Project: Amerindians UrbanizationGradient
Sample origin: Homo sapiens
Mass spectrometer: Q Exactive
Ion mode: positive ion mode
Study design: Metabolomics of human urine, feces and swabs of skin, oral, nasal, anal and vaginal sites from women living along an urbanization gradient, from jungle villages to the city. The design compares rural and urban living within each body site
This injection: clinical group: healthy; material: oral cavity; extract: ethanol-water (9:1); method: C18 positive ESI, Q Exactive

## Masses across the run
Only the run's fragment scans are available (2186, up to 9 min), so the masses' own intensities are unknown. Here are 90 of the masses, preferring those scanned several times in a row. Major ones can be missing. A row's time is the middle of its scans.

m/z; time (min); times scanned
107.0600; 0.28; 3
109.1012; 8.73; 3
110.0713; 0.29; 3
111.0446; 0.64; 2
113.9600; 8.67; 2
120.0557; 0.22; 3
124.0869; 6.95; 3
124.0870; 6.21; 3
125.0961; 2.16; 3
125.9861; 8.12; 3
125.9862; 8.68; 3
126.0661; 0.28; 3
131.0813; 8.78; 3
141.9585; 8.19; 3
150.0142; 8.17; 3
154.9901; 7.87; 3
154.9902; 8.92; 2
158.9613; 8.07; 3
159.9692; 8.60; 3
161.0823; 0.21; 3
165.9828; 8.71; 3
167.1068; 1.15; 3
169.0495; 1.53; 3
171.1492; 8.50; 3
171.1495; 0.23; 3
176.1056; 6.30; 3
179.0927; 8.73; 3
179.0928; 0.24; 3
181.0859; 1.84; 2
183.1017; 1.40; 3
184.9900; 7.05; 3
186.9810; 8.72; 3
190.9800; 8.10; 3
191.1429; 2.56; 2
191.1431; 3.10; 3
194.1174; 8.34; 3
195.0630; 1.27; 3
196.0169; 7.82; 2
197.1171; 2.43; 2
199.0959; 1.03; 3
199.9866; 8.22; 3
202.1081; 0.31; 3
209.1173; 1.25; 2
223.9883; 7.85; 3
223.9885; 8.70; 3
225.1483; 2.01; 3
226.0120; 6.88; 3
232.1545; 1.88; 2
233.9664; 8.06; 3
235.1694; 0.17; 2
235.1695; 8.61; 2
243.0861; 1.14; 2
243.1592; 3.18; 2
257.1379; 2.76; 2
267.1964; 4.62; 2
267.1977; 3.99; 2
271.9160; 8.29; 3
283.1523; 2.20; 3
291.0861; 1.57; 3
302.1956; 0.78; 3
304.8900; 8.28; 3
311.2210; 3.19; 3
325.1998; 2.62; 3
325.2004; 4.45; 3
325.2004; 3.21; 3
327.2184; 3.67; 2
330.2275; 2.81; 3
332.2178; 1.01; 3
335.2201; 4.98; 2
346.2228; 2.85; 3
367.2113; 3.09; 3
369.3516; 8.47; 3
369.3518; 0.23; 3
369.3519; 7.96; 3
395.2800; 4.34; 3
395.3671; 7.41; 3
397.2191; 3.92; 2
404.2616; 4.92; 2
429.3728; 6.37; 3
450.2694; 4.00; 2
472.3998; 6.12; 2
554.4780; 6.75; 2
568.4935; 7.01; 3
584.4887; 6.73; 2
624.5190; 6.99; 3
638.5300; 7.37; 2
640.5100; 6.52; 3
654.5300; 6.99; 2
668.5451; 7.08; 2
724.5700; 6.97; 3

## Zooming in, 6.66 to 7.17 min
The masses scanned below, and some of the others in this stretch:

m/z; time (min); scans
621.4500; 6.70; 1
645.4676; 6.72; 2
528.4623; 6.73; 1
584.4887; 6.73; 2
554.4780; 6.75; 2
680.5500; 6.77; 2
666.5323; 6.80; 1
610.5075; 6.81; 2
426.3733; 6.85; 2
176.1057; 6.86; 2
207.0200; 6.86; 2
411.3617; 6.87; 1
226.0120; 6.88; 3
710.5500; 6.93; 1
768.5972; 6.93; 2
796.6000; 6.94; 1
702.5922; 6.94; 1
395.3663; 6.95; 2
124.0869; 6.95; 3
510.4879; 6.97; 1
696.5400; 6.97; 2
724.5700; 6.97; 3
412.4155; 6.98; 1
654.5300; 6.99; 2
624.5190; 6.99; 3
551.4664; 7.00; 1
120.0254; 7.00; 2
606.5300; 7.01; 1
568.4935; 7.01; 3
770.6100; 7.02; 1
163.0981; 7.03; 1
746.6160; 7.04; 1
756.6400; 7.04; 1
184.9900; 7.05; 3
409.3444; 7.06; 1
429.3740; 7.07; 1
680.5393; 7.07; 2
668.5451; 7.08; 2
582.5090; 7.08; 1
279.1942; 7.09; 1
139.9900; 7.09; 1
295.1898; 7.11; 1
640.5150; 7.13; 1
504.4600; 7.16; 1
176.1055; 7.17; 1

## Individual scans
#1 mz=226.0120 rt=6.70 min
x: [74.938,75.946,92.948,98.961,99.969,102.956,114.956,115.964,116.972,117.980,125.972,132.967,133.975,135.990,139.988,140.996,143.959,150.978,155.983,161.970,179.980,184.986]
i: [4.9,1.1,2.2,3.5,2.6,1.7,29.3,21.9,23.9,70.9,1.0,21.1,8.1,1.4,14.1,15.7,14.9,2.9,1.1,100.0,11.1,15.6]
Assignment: Likely inorganic or metal-containing ion.

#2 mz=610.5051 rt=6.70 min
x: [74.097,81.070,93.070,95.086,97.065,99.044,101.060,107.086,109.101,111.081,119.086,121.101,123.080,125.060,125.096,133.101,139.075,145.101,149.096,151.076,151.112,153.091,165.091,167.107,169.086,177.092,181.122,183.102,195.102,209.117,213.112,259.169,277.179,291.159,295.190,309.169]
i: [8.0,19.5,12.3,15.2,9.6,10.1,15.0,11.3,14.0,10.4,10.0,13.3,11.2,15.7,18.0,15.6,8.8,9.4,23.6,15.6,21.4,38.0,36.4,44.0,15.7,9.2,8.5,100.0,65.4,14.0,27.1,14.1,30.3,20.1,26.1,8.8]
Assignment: Candidate ion formulas, none certain: C36H68NO6+, score 0.77. Under C36H68NO6+: assigned ions: 309.169 C17H25O5+, 295.190 C17H27O4+, 291.159 C17H23O4+, 277.179 C17H25O3+, 259.169 C17H23O2+, 213.112 C11H17O4+, 209.117 C12H17O3+, 195.102 C11H15O3+, 183.102 C10H15O3+, 181.122 C11H17O2+, 177.092 C11H13O2+, 169.086 C9H13O3+, 167.107 C10H15O2+, 165.091 C10H13O2+, 153.091 C9H13O2+, 151.112 C10H15O+, 151.076 C9H11O2+, 149.096 C10H13O+, 145.101 C11H13+, 139.075 C8H11O2+, 125.060 C7H9O2+, 119.086 C9H11+, 111.081 C7H11O+, 109.101 C8H13+, 107.086 C8H11+, 101.060 C5H9O2+, 99.044 C5H7O2+, 97.065 C6H9O+, 95.086 C7H11+, 93.070 C7H9+, 81.070 C6H9+.

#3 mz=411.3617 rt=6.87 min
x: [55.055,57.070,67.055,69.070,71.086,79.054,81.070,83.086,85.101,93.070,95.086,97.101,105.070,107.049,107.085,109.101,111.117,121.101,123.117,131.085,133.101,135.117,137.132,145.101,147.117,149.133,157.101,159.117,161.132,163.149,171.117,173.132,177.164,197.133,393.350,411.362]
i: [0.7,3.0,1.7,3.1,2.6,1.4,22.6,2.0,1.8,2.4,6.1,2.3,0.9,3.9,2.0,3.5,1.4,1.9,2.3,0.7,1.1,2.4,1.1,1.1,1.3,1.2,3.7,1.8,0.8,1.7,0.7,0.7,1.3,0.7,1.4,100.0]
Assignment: Composition C29H47O+; not identified further. Class: Steroids and steroid derivatives.
Fragment ions:
- 411.362 = C29H47O+ precursor
- 393.350 = C29H45+ loss of H2O
- 177.164 = C13H21+
- 163.149 = C12H19+
- 159.117 = C12H15+
- 157.101 = C12H13+
- 149.133 = C11H17+
- 147.117 = C11H15+
- 145.101 = C11H13+
- 137.132 = C10H17+
- 135.117 = C10H15+
- 123.117 = C9H15+
- 111.117 = C8H15+
- 109.101 = C8H13+
- 107.085 = C8H11+
- 107.049 = C7H7O+
- 105.070 = C8H9+
- 97.101 = C7H13+
- 95.086 = C7H11+
- 93.070 = C7H9+
- 85.101 = C6H13+
- 83.086 = C6H11+
- 81.070 = C6H9+
- 79.054 = C6H7+
- 71.086 = C5H11+
- 69.070 = C5H9+
- 67.055 = C5H7+
- 57.070 = C4H9+

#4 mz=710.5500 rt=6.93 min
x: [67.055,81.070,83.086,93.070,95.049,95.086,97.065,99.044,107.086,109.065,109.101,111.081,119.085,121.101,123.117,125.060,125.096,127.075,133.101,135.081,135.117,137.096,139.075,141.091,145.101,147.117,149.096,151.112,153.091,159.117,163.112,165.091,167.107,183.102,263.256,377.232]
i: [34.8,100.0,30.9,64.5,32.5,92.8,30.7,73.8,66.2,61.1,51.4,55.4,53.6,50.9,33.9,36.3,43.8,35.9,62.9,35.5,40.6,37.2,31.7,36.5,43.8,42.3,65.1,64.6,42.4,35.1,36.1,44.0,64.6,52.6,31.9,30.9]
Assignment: Low-mass fragments fit 159.117 C12H15+, 147.117 C11H15+, 145.101 C11H13+, 137.096 C9H13O+, 135.117 C10H15+, 123.117 C9H15+, 119.085 C9H11+, 109.101 C8H13+, 109.065 C7H9O+, 107.086 C8H11+, 95.086 C7H11+, 93.070 C7H9+, 83.086 C6H11+, 81.070 C6H9+, 67.055 C5H7+. Candidate ion formulas, none certain: C48H72NO3+, score 0.35.

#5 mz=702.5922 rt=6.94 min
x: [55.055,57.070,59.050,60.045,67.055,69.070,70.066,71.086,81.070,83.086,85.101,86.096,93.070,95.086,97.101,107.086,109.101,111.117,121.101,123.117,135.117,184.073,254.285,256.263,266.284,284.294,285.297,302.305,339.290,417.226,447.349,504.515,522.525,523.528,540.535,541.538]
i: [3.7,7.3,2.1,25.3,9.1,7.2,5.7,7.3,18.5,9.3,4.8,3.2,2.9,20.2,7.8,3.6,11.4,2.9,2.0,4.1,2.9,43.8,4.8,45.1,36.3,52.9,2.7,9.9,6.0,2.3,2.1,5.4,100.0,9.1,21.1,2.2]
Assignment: C40H79NO8, [M+H]+: HexCer 34:0;O2 or an isomer (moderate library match).
Fragment ions:
- 522.525 = C34H68NO2+ loss of C6H12O6
- 504.515 = C34H66NO+ loss of C6H14O7
- 302.305 = C18H40NO2+
- 284.294 = C18H38NO+
- 266.284 = C18H36N+
- 256.263 = C16H34NO+
- 95.086 = C7H11+

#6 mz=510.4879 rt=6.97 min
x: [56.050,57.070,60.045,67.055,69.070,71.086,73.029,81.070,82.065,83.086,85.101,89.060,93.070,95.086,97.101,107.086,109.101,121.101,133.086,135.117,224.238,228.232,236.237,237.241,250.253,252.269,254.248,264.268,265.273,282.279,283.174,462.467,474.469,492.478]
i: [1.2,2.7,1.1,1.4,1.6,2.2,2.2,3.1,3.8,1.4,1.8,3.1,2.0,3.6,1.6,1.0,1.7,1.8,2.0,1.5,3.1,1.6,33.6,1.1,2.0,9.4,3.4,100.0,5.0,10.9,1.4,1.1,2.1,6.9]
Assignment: Fragments are those of a ceramide. Mass fits Cer 32:1;O2, C32H63NO3, as [M+H]+. Sum composition; the individual chains are not resolved.
Fragment ions:
- 492.478 = C32H62NO2+ loss of H2O
- 282.279 = C18H36NO+
- 264.268 = C18H34N+
- 252.269 = C17H34N+
- 236.237 = C16H30N+

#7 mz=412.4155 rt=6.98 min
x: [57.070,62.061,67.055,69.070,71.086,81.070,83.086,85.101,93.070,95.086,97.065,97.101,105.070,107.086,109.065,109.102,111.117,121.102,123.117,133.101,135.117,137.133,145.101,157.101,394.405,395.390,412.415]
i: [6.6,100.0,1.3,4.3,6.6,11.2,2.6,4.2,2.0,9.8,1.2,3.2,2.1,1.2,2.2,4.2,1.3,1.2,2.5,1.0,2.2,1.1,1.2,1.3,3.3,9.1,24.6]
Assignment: Fragments are those of a N-acylethanolamine. Mass fits NAE 24:0, C26H53NO2, as [M+H]+.
Fragment ions:
- 412.415 = C26H54NO2+ precursor
- 395.390 = C26H51O2+ loss of NH3
- 109.102 = C8H13+
- 95.086 = C7H11+
- 85.101 = C6H13+
- 81.070 = C6H9+
- 71.086 = C5H11+
- 69.070 = C5H9+
- 62.061 = C2H8NO+
- 57.070 = C4H9+

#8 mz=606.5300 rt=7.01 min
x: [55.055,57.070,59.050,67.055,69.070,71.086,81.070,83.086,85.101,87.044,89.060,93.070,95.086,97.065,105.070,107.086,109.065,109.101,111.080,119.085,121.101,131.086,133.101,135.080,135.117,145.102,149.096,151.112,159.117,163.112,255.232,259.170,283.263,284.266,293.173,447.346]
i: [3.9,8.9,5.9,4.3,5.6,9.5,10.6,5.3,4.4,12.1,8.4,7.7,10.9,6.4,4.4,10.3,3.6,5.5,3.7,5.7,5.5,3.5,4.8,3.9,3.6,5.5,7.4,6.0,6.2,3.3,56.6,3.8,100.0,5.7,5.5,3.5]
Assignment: Ion C34H72NO7+, likely [M+NH4]+ of C34H68O7; structure open.
Fragment ions:
- 283.263 = C18H35O2+
- 255.232 = C16H31O2+
- 159.117 = C12H15+
- 151.112 = C10H15O+
- 149.096 = C10H13O+
- 145.102 = C11H13+
- 119.085 = C9H11+
- 109.101 = C8H13+
- 107.086 = C8H11+
- 105.070 = C8H9+
- 97.065 = C6H9O+
- 95.086 = C7H11+
- 93.070 = C7H9+
- 87.044 = C4H7O2+
- 85.101 = C6H13+
- 83.086 = C6H11+
- 81.070 = C6H9+
- 71.086 = C5H11+
- 69.070 = C5H9+
- 67.055 = C5H7+
- 59.050 = C3H7O+
- 57.070 = C4H9+
Structure candidates for C34H68O7 [M+NH4]+, most likely first:
- CCCCCCCCCCCCCC(=O)OCCOCCOCCOCCOCCOCCCCCCCCCC (in silico): 0.09
- CCCCCCCCCCCCCCCC(=O)OCCOCCOCCOCCOCCOCCCCCCCC: 0.05
- none of these: 0.86

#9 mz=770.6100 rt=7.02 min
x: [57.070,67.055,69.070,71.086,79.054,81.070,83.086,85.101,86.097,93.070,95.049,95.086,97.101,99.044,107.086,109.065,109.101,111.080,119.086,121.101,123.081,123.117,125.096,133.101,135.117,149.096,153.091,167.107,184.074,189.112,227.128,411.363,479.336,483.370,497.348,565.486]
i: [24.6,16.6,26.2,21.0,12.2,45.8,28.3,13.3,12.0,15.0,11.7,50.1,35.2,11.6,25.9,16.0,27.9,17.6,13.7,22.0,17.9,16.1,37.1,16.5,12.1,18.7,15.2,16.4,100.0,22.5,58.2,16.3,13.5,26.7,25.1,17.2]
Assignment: Lipid: PC O-36:3 (C44H84NO7P, [M+H]+). Sum composition; the individual chains are not resolved.
Fragment ions:
- 411.363 = C29H47O+
- 227.128 = C12H19O4+
- 189.112 = C9H17O4+
- 184.074 = C5H15NO4P+
- 167.107 = C10H15O2+
- 153.091 = C9H13O2+
- 149.096 = C10H13O+
- 135.117 = C10H15+
- 123.117 = C9H15+
- 119.086 = C9H11+
- 111.080 = C7H11O+
- 109.101 = C8H13+
- 109.065 = C7H9O+
- 107.086 = C8H11+
- 99.044 = C5H7O2+
- 97.101 = C7H13+
- 95.086 = C7H11+
- 95.049 = C6H7O+
- 93.070 = C7H9+
- 86.097 = C5H12N+
- 85.101 = C6H13+
- 83.086 = C6H11+
- 81.070 = C6H9+
- 79.054 = C6H7+
- 71.086 = C5H11+
- 69.070 = C5H9+
- 67.055 = C5H7+
- 57.070 = C4H9+

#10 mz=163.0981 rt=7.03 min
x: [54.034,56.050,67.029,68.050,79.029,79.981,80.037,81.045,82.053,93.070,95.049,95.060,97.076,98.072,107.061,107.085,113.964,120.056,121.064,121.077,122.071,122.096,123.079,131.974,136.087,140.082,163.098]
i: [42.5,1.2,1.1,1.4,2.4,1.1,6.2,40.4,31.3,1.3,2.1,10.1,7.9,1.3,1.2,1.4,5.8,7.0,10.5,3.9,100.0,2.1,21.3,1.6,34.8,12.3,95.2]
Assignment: Composition C8H11N4+; not identified further.
Fragment ions:
- 163.098 = C8H11N4+ precursor
- 136.087 = C7H10N3+ loss of HCN
- 122.071 = C6H8N3+ loss of C2H3N
- 121.064 = C6H7N3+•
- 120.056 = C6H6N3+ loss of C2H5N
- 97.076 = C5H9N2+ loss of C3H2N2
- 95.060 = C5H7N2+ loss of C3H4N2
- 81.045 = C4H5N2+ loss of C4H6N2
- 54.034 = C3H4N+ loss of C5H7N3

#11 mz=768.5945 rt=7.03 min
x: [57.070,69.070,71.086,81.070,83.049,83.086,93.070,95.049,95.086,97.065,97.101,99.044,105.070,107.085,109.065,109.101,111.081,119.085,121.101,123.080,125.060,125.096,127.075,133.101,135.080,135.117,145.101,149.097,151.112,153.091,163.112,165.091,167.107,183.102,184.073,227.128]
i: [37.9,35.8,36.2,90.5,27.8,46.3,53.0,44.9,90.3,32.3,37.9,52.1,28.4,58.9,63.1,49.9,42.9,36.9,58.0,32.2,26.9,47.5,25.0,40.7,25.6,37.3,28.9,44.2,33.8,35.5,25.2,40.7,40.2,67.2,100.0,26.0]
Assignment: Lipid: PC O-36:4 (C44H82NO7P, [M+H]+).
Fragment ions:
- 227.128 = C12H19O4+
- 184.073 = C5H15NO4P+
- 183.102 = C10H15O3+
- 167.107 = C10H15O2+
- 165.091 = C10H13O2+
- 163.112 = C11H15O+
- 153.091 = C9H13O2+
- 151.112 = C10H15O+
- 149.097 = C10H13O+
- 145.101 = C11H13+
- 135.117 = C10H15+
- 135.080 = C9H11O+
- 127.075 = C7H11O2+
- 125.060 = C7H9O2+
- 119.085 = C9H11+
- 111.081 = C7H11O+
- 109.101 = C8H13+
- 109.065 = C7H9O+
- 107.085 = C8H11+
- 105.070 = C8H9+
- 99.044 = C5H7O2+
- 97.101 = C7H13+
- 97.065 = C6H9O+
- 95.086 = C7H11+
- 95.049 = C6H7O+
- 93.070 = C7H9+
- 83.086 = C6H11+
- 83.049 = C5H7O+
- 81.070 = C6H9+
- 71.086 = C5H11+
- 69.070 = C5H9+
- 57.070 = C4H9+

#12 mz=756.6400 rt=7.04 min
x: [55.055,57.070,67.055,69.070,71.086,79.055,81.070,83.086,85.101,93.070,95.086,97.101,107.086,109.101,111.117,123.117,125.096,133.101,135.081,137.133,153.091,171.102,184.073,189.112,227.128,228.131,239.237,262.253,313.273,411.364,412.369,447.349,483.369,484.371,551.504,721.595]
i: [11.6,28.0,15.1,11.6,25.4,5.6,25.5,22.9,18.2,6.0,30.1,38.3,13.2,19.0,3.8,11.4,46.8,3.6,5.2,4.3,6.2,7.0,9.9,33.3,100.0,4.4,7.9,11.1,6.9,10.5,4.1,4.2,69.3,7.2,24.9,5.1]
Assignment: Ion C44H86NO8+, likely [M+NH4]+ of C44H82O8; structure open.
Fragment ions:
- 721.595 = C44H81O7+ loss of H2O + NH3
- 551.504 = C35H67O4+
- 483.369 = C28H51O6+
- 411.364 = C29H47O+
- 313.273 = C19H37O3+
- 262.253 = C18H32N+
- 239.237 = C16H31O+
- 227.128 = C12H19O4+
- 189.112 = C9H17O4+
- 171.102 = C9H15O3+
- 153.091 = C9H13O2+
- 137.133 = C10H17+
- 135.081 = C9H11O+
- 123.117 = C9H15+
- 109.101 = C8H13+
- 107.086 = C8H11+
- 97.101 = C7H13+
- 95.086 = C7H11+
- 93.070 = C7H9+
- 85.101 = C6H13+
- 83.086 = C6H11+
- 81.070 = C6H9+
- 79.055 = C6H7+
- 71.086 = C5H11+
- 69.070 = C5H9+
- 67.055 = C5H7+
- 57.070 = C4H9+
- 55.055 = C4H7+
Structure candidates for C44H82O8 [M+NH4]+, most likely first:
- CCCCCCCCCCCCCCCC(=O)OCC(COC(=O)CCCCCCCCCCCCCCC)OC(=O)CC(C)CCC(C)C(=O)O: 0.05
- none of these: 0.95

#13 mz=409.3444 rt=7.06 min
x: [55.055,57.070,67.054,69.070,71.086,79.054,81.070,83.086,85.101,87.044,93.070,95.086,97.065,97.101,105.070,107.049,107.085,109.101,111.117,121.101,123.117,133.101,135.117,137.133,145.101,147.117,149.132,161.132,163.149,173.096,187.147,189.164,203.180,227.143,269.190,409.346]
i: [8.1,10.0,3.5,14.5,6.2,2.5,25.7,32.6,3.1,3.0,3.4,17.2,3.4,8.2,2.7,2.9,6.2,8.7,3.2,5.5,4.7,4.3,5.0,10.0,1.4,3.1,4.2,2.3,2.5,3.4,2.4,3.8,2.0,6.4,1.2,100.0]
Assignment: Composition C29H45O+; not identified further. Class: Steroids and steroid derivatives.
Fragment ions:
- 409.346 = C29H45O+ precursor
- 227.143 = C16H19O+ loss of C13H26
- 203.180 = C15H23+
- 189.164 = C14H21+
- 187.147 = C14H19+
- 173.096 = C12H13O+
- 163.149 = C12H19+
- 161.132 = C12H17+
- 149.132 = C11H17+
- 147.117 = C11H15+
- 145.101 = C11H13+
- 137.133 = C10H17+
- 135.117 = C10H15+
- 123.117 = C9H15+
- 111.117 = C8H15+
- 109.101 = C8H13+
- 107.085 = C8H11+
- 107.049 = C7H7O+
- 105.070 = C8H9+
- 97.101 = C7H13+
- 97.065 = C6H9O+
- 95.086 = C7H11+
- 93.070 = C7H9+
- 85.101 = C6H13+
- 83.086 = C6H11+
- 81.070 = C6H9+
- 79.054 = C6H7+
- 71.086 = C5H11+
- 69.070 = C5H9+
- 67.054 = C5H7+
- 57.070 = C4H9+
- 55.055 = C4H7+

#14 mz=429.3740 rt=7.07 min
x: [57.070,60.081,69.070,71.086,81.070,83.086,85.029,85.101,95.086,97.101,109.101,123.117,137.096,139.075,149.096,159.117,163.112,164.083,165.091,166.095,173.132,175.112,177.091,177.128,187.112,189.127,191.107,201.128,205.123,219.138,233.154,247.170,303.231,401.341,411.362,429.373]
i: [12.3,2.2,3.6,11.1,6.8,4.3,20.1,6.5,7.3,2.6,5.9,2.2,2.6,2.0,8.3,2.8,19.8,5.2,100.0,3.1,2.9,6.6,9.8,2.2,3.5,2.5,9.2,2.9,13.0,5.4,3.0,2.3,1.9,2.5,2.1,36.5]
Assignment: Composition C29H49O2+; not identified further.
Fragment ions:
- 429.373 = C29H49O2+ precursor
- 219.138 = C14H19O2+
- 205.123 = C13H17O2+
- 191.107 = C12H15O2+
- 177.091 = C11H13O2+
- 175.112 = C12H15O+
- 165.091 = C10H13O2+
- 163.112 = C11H15O+
- 149.096 = C10H13O+
- 109.101 = C8H13+
- 95.086 = C7H11+
- 85.101 = C6H13+
- 85.029 = C4H5O2+
- 83.086 = C6H11+
- 81.070 = C6H9+
- 71.086 = C5H11+
- 57.070 = C4H9+
Structure candidates, most likely first:
- Cc1c(C)c2c(c(C)c1O)C=CC(C)(CCCC(C)CCCC(C)CCCC(C)C)O2 as [M+H]+: 0.12
- Tocopherylquinone, CC1=C(C)C(=O)C(CCC(C)(O)CCCC(C)CCCC(C)CCCC(C)C)=C(C)C1=O as [M+H-H2O]+: 0.09
- Cc1c(C)c2c(c(C)c1O)CCC(C)(CCCC(C)CCCC(C)CCCC(C)(C)O)O2 as [M+H-H2O]+: 0.04
- 13-hydroxy-alpha-tocopherol, Cc1c(C)c2c(c(C)c1O)CCC(C)(CCCC(C)CCCC(C)CCCC(C)CO)O2 as [M+H-H2O]+: 0.03
- none of these: 0.72

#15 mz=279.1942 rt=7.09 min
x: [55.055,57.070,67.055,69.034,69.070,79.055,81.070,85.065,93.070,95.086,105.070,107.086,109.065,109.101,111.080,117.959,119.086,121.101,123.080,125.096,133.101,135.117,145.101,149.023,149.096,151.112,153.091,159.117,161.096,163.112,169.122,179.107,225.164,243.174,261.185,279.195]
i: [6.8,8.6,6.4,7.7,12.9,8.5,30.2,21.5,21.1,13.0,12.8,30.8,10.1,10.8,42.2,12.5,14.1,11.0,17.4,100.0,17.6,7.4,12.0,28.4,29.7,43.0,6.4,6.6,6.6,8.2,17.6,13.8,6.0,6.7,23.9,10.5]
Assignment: Composition C17H27O3+; not identified further.
Fragment ions:
- 279.195 = C17H27O3+ precursor
- 261.185 = C17H25O2+ loss of H2O
- 243.174 = C17H23O+ loss of 2 H2O
- 225.164 = C17H21+ loss of 3 H2O
- 179.107 = C11H15O2+ loss of C6H12O
- 169.122 = C10H17O2+ loss of C7H10O
- 163.112 = C11H15O+ loss of C6H12O2
- 161.096 = C11H13O+ loss of C6H14O2
- 159.117 = C12H15+ loss of C5H12O3
- 153.091 = C9H13O2+ loss of C8H14O
- 151.112 = C10H15O+ loss of C7H12O2
- 149.096 = C10H13O+ loss of C7H14O2
- 145.101 = C11H13+ loss of C6H14O3
- 135.117 = C10H15+ loss of C7H12O3
- 119.086 = C9H11+ loss of C8H16O3
- 111.080 = C7H11O+ loss of C10H16O2
- 109.101 = C8H13+ loss of C9H14O3
- 109.065 = C7H9O+ loss of C10H18O2
- 107.086 = C8H11+ loss of C9H16O3
- 105.070 = C8H9+ loss of C9H18O3
- 95.086 = C7H11+ loss of C10H16O3
- 93.070 = C7H9+ loss of C10H18O3
- 85.065 = C5H9O+ loss of C12H18O2
- 81.070 = C6H9+ loss of C11H18O3
- 79.055 = C6H7+
- 69.070 = C5H9+
- 69.034 = C4H5O+
- 67.055 = C5H7+
- 57.070 = C4H9+
- 55.055 = C4H7+

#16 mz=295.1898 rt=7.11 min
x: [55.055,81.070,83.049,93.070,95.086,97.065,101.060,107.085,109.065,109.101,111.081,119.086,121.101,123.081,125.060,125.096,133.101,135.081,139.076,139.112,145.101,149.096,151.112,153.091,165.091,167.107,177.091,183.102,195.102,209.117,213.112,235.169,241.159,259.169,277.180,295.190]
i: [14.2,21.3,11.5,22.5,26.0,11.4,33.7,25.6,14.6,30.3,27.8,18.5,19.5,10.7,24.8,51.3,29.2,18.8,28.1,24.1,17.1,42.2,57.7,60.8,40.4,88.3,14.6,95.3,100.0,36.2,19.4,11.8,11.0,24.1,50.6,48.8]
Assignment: Composition C17H27O4+; not identified further.
Fragment ions:
- 295.190 = C17H27O4+ precursor
- 277.180 = C17H25O3+ loss of H2O
- 259.169 = C17H23O2+ loss of 2 H2O
- 241.159 = C17H21O+ loss of 3 H2O
- 235.169 = C15H23O2+ loss of C2H4O2
- 213.112 = C11H17O4+ loss of C6H10
- 209.117 = C12H17O3+ loss of C5H10O
- 195.102 = C11H15O3+ loss of C6H12O
- 183.102 = C10H15O3+ loss of C7H12O
- 177.091 = C11H13O2+ loss of C6H14O2
- 167.107 = C10H15O2+ loss of C7H12O2
- 165.091 = C10H13O2+ loss of C7H14O2
- 153.091 = C9H13O2+ loss of C8H14O2
- 151.112 = C10H15O+ loss of C7H12O3
- 149.096 = C10H13O+ loss of C7H14O3
- 145.101 = C11H13+ loss of C6H14O4
- 139.112 = C9H15O+ loss of C8H12O3
- 139.076 = C8H11O2+ loss of C9H16O2
- 135.081 = C9H11O+ loss of C8H16O3
- 125.060 = C7H9O2+ loss of C10H18O2
- 119.086 = C9H11+ loss of C8H16O4
- 111.081 = C7H11O+ loss of C10H16O3
- 109.101 = C8H13+ loss of C9H14O4
- 109.065 = C7H9O+ loss of C10H18O3
- 107.085 = C8H11+ loss of C9H16O4
- 101.060 = C5H9O2+ loss of C12H18O2
- 97.065 = C6H9O+ loss of C11H18O3
- 95.086 = C7H11+
- 93.070 = C7H9+
- 83.049 = C5H7O+
- 81.070 = C6H9+
- 55.055 = C4H7+

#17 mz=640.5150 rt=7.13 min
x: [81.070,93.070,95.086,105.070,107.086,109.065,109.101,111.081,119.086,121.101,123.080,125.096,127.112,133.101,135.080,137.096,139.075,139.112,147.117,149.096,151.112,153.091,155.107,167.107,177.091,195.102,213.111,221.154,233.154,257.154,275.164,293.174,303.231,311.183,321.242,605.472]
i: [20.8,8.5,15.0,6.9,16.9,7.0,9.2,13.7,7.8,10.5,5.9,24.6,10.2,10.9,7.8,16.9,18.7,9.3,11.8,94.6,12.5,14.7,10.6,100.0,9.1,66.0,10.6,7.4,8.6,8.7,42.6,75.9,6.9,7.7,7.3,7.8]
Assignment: Best ion formula, uncertain: C37H70NO7+. This ion alone may not settle the call.
Fragment ions:
- 321.242 = C20H33O3+
- 303.231 = C20H31O2+
- 293.174 = C17H25O4+
- 275.164 = C17H23O3+
- 257.154 = C17H21O2+
- 233.154 = C15H21O2+
- 221.154 = C14H21O2+
- 213.111 = C11H17O4+
- 195.102 = C11H15O3+
- 177.091 = C11H13O2+
- 167.107 = C10H15O2+
- 155.107 = C9H15O2+
- 153.091 = C9H13O2+
- 151.112 = C10H15O+
- 149.096 = C10H13O+
- 147.117 = C11H15+
- 139.112 = C9H15O+
- 139.075 = C8H11O2+
- 137.096 = C9H13O+
- 135.080 = C9H11O+
- 127.112 = C8H15O+
- 119.086 = C9H11+
- 111.081 = C7H11O+
- 109.101 = C8H13+
- 109.065 = C7H9O+
- 107.086 = C8H11+
- 105.070 = C8H9+
- 95.086 = C7H11+
- 93.070 = C7H9+
- 81.070 = C6H9+

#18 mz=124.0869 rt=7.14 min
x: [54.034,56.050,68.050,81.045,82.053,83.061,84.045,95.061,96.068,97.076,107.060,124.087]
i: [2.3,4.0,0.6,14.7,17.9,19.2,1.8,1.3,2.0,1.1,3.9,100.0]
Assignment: Composition C6H10N3+; not identified further.
Fragment ions:
- 124.087 = C6H10N3+ precursor
- 107.060 = C6H7N2+ loss of NH3
- 97.076 = C5H9N2+ loss of HCN
- 95.061 = C5H7N2+ loss of CH3N
- 83.061 = C4H7N2+ loss of C2H3N
- 81.045 = C4H5N2+ loss of C2H5N
- 56.050 = C3H6N+ loss of C3H4N2
- 54.034 = C3H4N+ loss of C3H6N2

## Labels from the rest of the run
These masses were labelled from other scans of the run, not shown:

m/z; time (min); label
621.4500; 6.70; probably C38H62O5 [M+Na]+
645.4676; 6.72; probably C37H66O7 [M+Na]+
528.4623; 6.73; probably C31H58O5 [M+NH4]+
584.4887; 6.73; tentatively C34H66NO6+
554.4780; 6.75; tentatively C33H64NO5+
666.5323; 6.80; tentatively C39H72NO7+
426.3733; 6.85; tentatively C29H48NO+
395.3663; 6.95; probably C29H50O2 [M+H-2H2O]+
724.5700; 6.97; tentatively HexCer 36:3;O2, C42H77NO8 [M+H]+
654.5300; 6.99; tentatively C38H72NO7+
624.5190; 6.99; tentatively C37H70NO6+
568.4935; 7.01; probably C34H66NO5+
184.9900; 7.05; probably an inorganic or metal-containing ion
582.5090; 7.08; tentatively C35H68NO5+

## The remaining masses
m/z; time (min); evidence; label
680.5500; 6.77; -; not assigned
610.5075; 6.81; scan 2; not assigned
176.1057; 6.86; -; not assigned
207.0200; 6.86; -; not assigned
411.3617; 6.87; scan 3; C29H47O+
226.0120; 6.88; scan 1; probably an inorganic or metal-containing ion
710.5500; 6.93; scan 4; not assigned
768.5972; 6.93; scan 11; PC O-36:4, C44H82NO7P [M+H]+
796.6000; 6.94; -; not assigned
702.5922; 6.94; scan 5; tentatively HexCer 34:0;O2 or an isomer, C40H79NO8 [M+H]+
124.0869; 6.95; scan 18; C6H10N3+
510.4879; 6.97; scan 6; Cer 32:1;O2, C32H63NO3 [M+H]+
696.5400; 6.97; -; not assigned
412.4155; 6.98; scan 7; NAE 24:0, C26H53NO2 [M+H]+
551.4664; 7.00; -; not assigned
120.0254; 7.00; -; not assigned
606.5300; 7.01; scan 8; probably C34H68O7 [M+NH4]+
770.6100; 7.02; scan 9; PC O-36:3, C44H84NO7P [M+H]+
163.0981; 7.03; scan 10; C8H11N4+
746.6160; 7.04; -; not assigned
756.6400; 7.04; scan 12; probably C44H82O8 [M+NH4]+
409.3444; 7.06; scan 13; C29H45O+
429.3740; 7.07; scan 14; C29H49O2+
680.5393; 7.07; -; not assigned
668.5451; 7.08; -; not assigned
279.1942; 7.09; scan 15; C17H27O3+
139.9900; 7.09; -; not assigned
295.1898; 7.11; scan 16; C17H27O4+
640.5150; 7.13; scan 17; tentatively C37H70NO7+
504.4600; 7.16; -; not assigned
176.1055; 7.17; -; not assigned